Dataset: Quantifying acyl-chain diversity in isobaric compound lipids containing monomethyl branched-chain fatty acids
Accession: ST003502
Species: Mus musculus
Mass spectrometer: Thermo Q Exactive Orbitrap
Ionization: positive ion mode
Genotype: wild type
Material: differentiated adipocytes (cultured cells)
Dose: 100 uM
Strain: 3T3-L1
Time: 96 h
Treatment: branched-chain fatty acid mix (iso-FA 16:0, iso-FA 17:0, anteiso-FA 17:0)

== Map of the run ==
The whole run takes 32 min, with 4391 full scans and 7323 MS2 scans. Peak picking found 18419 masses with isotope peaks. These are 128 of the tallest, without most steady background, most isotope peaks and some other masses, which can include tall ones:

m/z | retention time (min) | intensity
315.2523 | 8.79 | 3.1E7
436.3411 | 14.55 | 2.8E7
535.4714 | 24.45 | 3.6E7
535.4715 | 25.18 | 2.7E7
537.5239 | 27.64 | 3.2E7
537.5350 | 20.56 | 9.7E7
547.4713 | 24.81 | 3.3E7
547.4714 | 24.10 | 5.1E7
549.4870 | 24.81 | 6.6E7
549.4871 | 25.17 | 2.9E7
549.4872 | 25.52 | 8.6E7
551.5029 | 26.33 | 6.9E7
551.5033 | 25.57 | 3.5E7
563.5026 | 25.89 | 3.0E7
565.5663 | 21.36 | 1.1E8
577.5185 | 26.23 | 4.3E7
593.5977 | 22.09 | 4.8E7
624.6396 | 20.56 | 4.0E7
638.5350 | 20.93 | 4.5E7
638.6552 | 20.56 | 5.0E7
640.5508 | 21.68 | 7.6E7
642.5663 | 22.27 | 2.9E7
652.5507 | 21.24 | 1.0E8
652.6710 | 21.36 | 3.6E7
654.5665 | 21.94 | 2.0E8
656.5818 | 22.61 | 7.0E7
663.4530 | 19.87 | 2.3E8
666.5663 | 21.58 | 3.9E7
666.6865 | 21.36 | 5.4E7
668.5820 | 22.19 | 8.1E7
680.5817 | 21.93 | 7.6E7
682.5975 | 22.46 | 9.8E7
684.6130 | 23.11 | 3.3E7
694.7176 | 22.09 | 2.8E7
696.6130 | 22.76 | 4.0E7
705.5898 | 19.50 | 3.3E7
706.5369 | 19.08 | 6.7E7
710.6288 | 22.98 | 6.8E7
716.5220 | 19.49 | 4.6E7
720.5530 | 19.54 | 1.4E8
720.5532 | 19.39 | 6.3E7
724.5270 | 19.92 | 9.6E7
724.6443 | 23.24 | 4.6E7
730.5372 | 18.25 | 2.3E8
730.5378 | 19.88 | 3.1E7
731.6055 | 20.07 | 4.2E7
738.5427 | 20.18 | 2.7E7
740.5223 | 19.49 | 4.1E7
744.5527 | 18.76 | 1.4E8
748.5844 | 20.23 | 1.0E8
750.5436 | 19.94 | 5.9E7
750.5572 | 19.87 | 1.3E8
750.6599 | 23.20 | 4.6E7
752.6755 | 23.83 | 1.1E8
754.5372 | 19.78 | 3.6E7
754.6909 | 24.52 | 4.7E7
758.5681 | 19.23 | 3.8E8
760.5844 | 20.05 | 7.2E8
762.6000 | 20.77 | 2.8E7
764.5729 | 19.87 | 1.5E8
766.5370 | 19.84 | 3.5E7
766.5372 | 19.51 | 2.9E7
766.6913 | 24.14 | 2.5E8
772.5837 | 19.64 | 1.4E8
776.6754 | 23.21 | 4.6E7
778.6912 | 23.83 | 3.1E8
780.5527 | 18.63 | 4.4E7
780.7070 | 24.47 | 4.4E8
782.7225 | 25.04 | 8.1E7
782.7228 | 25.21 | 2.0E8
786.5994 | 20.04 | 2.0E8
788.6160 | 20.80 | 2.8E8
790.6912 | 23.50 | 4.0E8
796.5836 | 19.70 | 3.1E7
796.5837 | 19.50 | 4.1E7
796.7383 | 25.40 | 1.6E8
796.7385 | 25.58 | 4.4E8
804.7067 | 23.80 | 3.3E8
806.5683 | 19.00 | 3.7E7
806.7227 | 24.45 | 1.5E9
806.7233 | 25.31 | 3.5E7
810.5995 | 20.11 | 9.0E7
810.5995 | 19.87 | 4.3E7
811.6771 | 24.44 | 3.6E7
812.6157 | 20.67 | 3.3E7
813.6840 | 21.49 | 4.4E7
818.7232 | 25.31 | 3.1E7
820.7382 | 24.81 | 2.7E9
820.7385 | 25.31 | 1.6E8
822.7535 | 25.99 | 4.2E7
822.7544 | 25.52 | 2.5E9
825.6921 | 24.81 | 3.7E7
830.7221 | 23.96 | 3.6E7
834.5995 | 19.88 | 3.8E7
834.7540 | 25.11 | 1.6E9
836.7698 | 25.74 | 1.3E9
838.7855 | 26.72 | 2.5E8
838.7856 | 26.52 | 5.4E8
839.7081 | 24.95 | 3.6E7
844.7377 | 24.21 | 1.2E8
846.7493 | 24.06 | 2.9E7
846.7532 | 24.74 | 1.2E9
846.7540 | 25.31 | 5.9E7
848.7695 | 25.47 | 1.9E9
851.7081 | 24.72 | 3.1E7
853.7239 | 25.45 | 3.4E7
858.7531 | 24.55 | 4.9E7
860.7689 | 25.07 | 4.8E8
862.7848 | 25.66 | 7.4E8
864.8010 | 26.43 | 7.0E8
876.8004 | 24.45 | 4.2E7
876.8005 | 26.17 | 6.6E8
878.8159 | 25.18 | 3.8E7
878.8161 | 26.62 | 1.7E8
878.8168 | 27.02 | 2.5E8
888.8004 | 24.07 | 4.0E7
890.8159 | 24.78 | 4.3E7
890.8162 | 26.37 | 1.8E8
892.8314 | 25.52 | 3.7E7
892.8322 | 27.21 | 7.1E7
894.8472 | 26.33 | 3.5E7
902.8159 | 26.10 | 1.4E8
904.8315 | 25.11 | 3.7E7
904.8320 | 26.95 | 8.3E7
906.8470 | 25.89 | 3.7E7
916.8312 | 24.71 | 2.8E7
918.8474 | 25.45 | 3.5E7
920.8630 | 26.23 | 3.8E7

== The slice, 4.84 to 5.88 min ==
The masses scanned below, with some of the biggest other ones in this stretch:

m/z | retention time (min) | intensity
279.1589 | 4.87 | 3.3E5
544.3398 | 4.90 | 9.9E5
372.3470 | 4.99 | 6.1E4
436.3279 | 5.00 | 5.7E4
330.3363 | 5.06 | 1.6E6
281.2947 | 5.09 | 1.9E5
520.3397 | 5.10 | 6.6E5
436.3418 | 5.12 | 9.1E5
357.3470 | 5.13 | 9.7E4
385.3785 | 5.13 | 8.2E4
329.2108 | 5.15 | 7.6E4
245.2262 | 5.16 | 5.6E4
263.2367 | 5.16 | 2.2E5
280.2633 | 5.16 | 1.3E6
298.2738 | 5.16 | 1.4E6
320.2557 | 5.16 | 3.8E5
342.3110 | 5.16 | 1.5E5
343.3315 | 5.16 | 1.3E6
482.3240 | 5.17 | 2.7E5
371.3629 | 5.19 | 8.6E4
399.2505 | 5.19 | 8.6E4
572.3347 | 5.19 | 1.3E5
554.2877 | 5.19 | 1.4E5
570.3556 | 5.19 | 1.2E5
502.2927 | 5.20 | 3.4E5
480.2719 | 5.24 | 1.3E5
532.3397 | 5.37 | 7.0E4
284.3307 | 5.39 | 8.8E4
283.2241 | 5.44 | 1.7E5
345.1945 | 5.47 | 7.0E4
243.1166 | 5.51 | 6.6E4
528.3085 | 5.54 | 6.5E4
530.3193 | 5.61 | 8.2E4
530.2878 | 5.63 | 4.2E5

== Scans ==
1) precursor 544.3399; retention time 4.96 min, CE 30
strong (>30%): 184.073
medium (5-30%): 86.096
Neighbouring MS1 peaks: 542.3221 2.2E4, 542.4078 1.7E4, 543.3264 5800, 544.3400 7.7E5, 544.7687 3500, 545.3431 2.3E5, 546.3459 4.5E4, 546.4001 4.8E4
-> Tentatively the lipid LPC 20:4 (C28H50NO7P, [M+H]+). (p = 0.52).
Annotated peaks:
  m/z 86.096 C5H12N+
  m/z 184.073 C5H15NO4P+

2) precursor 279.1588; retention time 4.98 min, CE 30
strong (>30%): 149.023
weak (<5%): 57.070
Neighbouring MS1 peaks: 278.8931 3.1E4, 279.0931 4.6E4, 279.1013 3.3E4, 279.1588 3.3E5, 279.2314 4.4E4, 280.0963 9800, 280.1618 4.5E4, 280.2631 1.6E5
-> [M+H]+ of C16H22O4; a weak lead is Dibutyl phthalate, CCCCOC(=O)c1ccccc1C(=O)OCCCC or something close to it. (p = 0.54).
Annotated peaks:
  m/z 57.070 C4H9+
  m/z 149.023 C8H5O3+

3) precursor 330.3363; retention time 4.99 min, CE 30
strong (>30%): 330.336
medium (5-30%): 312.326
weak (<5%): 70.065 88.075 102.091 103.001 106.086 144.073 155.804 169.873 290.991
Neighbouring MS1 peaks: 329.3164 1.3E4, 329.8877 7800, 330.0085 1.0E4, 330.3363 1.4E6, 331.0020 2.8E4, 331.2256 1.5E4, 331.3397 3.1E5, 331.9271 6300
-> The ion is C20H44NO2+. (p = 1.00). Likely class: Fatty Acyls.
Annotated peaks:
  m/z 312.326 C20H42NO+ (loss of H2O)
  m/z 330.336 C20H44NO2+ (precursor)

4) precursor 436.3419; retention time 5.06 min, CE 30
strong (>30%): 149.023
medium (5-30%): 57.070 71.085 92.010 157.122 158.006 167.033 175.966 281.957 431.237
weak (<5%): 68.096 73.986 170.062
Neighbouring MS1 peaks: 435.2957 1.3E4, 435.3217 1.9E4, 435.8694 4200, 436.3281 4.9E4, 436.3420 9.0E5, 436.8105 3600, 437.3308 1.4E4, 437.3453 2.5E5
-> Likely formula C26H42O4 ([M+NH4]+, ion C26H46NO4+). (p = 0.88).
Annotated peaks:
  m/z 57.070 C4H9+
  m/z 71.085 C5H11+
  m/z 149.023 C8H5O3+
  m/z 157.122 C9H17O2+
  m/z 167.033 C8H7O4+
Possible structures for C26H42O4 [M+NH4]+ (probability):
  Dinonyl phthalate, CCCCCCCCCOC(=O)c1ccccc1C(=O)OCCCCCCCCC: 11%
  Octyl decyl phthalate, CCCCCCCCCCOC(=O)c1ccccc1C(=O)OCCCCCCCC: 5%
  1-O-heptyl 2-O-undecyl benzene-1,2-dicarboxylate, CCCCCCCCCCCOC(=O)c1ccccc1C(=O)OCCCCCCC: 4%
  bis(2-ethylheptyl) benzene-1,2-dicarboxylate, CCCCCC(CC)COC(=O)c1ccccc1C(=O)OCC(CC)CCCCC: 3%
  none of these: 77%

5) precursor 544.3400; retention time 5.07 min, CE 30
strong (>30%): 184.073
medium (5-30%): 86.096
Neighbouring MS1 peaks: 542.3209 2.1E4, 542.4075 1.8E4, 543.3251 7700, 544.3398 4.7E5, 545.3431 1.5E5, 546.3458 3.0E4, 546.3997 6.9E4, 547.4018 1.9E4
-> Probably LPC 20:4, C28H50NO7P, as [M+H]+. (p = 0.74).
Annotated peaks:
  m/z 86.096 C5H12N+
  m/z 184.073 C5H15NO4P+

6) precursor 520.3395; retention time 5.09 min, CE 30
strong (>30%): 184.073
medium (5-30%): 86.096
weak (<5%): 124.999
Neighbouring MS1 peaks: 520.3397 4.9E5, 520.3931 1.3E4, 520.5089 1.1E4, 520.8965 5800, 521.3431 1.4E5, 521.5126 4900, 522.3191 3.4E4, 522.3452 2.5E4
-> [M+H]+ of LPC 18:2, C26H50NO7P (rule-based lipid annotation). Double-bond position and branching are not determined.
Annotated peaks:
  m/z 86.096 C5H12N+
  m/z 124.999 C2H6O4P+
  m/z 184.073 C5H15NO4P+

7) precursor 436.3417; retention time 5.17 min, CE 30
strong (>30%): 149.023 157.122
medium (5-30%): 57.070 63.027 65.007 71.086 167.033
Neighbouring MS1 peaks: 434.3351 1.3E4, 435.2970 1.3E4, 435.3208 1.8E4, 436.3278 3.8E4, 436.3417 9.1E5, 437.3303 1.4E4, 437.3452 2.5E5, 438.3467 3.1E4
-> Likely formula C26H42O4 ([M+NH4]+, ion C26H46NO4+). (p = 0.90).
Annotated peaks:
  m/z 57.070 C4H9+
  m/z 71.086 C5H11+
  m/z 149.023 C8H5O3+
  m/z 157.122 C9H17O2+
  m/z 167.033 C8H7O4+
Possible structures for C26H42O4 [M+NH4]+ (probability):
  Dinonyl phthalate, CCCCCCCCCOC(=O)c1ccccc1C(=O)OCCCCCCCCC: 11%
  Octyl decyl phthalate, CCCCCCCCCCOC(=O)c1ccccc1C(=O)OCCCCCCCC: 5%
  1-O-heptyl 2-O-undecyl benzene-1,2-dicarboxylate, CCCCCCCCCCCOC(=O)c1ccccc1C(=O)OCCCCCCC: 4%
  bis(2-ethylheptyl) benzene-1,2-dicarboxylate, CCCCCC(CC)COC(=O)c1ccccc1C(=O)OCC(CC)CCCCC: 3%
  none of these: 77%

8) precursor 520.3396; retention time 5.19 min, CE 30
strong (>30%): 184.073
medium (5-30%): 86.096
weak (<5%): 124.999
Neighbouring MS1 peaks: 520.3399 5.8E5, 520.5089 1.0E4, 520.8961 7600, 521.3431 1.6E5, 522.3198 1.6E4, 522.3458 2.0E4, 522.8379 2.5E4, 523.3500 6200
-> Probably LPC 18:2, C26H50NO7P, as [M+H]+. (p = 0.83).
Annotated peaks:
  m/z 86.096 C5H12N+
  m/z 124.999 C2H6O4P+
  m/z 184.073 C5H15NO4P+

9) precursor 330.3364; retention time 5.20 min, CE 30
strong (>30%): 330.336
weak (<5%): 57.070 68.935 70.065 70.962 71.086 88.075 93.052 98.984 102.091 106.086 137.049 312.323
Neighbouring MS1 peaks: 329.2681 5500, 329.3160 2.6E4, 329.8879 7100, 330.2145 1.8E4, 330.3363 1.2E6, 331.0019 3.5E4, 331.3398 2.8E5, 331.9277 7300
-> The ion is C20H44NO2+. (p = 1.00).
Annotated peaks:
  m/z 57.070 C4H9+
  m/z 71.086 C5H11+
  m/z 330.336 C20H44NO2+ (precursor)

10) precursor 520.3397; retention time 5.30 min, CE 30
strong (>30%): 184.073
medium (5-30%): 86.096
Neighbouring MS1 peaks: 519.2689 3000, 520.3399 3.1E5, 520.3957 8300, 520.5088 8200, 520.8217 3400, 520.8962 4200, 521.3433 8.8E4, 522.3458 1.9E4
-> Probably LPC 18:2, C26H50NO7P, as [M+H]+. (p = 0.81).
Annotated peaks:
  m/z 86.096 C5H12N+
  m/z 184.073 C5H15NO4P+

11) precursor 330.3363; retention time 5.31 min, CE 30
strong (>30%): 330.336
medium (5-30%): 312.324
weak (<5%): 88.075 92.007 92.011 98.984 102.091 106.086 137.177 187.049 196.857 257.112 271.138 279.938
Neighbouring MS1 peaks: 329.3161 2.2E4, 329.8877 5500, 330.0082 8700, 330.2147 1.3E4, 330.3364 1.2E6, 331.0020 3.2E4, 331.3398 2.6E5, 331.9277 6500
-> The ion is C20H44NO2+. This scan alone may not settle the call.

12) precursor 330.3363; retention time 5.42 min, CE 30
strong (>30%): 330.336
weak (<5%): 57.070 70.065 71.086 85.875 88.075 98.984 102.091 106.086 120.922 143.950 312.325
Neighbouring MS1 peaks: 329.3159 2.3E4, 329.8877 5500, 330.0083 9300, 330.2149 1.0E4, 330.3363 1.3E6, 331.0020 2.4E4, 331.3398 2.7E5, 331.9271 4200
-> The ion is C20H44NO2+. (p = 1.00).
Annotated peaks:
  m/z 57.070 C4H9+
  m/z 71.086 C5H11+
  m/z 312.325 C20H42NO+ (loss of H2O)
  m/z 330.336 C20H44NO2+ (precursor)

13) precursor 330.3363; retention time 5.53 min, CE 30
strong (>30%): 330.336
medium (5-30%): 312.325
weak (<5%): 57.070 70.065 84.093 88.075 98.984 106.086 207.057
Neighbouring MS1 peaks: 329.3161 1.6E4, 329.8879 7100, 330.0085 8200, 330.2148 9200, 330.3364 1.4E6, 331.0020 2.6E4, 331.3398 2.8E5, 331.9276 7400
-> The ion is C20H44NO2+. (p = 1.00).
Annotated peaks:
  m/z 57.070 C4H9+
  m/z 312.325 C20H42NO+ (loss of H2O)
  m/z 330.336 C20H44NO2+ (precursor)

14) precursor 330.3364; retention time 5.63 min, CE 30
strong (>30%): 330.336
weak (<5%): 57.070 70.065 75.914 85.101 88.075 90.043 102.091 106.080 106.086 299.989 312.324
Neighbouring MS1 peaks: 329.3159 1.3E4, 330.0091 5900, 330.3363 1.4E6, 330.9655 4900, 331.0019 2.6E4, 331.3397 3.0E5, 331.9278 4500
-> The ion is C20H44NO2+. (p = 1.00).
Annotated peaks:
  m/z 57.070 C4H9+
  m/z 85.101 C6H13+
  m/z 330.336 C20H44NO2+ (precursor)

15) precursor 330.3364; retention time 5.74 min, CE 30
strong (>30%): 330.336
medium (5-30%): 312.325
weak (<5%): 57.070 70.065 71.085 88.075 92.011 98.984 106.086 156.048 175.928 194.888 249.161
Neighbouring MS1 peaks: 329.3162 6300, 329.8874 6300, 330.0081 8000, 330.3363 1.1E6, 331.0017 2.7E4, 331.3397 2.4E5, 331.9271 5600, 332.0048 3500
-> The ion is C20H44NO2+. (p = 1.00).
Annotated peaks:
  m/z 57.070 C4H9+
  m/z 71.085 C5H11+
  m/z 312.325 C20H42NO+ (loss of H2O)
  m/z 330.336 C20H44NO2+ (precursor)

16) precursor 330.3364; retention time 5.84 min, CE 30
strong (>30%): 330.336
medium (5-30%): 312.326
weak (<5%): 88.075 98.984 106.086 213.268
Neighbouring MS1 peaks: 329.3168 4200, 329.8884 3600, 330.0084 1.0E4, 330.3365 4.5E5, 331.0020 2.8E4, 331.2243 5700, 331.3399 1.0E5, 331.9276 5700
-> The ion is C20H44NO2+. (p = 1.00).
Annotated peaks:
  m/z 88.075 C4H10NO+
  m/z 106.086 C4H12NO2+
  m/z 312.326 C20H42NO+ (loss of H2O)
  m/z 330.336 C20H44NO2+ (precursor)

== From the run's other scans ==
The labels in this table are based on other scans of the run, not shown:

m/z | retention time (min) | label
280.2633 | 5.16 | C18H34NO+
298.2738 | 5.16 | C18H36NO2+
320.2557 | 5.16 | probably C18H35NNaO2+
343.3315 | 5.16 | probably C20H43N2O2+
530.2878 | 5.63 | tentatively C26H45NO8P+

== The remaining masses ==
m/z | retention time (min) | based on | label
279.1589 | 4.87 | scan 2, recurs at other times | tentatively Dibutyl phthalate or an isomer, C16H22O4 [M+H]+, usually a lab contaminant (perhaps background, or a peak's tail)
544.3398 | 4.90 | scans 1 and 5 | likely LPC 20:4, C28H50NO7P [M+H]+
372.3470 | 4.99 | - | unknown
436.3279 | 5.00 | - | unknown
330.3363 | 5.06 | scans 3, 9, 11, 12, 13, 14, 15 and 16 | C20H44NO2+
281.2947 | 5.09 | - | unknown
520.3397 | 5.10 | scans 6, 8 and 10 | LPC 18:2, C26H50NO7P [M+H]+
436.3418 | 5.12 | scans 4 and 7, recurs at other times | probably C26H42O4 [M+NH4]+ (perhaps background, or a peak's tail)
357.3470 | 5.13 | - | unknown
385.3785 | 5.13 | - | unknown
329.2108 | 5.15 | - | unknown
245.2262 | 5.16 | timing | probably [M+H-2H2O]+ of the molecule that gives 298.2738 (C18H32O2)
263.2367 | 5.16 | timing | probably [M+H-H2O]+ of the molecule that gives 298.2738 (C18H32O2)
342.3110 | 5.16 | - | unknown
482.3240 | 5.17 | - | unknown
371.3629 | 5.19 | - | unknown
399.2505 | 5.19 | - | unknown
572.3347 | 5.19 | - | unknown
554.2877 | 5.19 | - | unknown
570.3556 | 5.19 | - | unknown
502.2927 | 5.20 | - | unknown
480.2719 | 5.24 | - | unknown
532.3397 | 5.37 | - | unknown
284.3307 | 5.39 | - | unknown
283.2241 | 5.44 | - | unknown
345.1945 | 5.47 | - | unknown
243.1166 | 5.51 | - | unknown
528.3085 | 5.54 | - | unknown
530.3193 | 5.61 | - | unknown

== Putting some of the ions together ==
- At 5.16 min, 3 masses probably come from one molecule, C18H32O2: 298.2738 [M+NH4]+, 263.2367 [M+H-H2O]+ and 245.2262 [M+H-2H2O]+.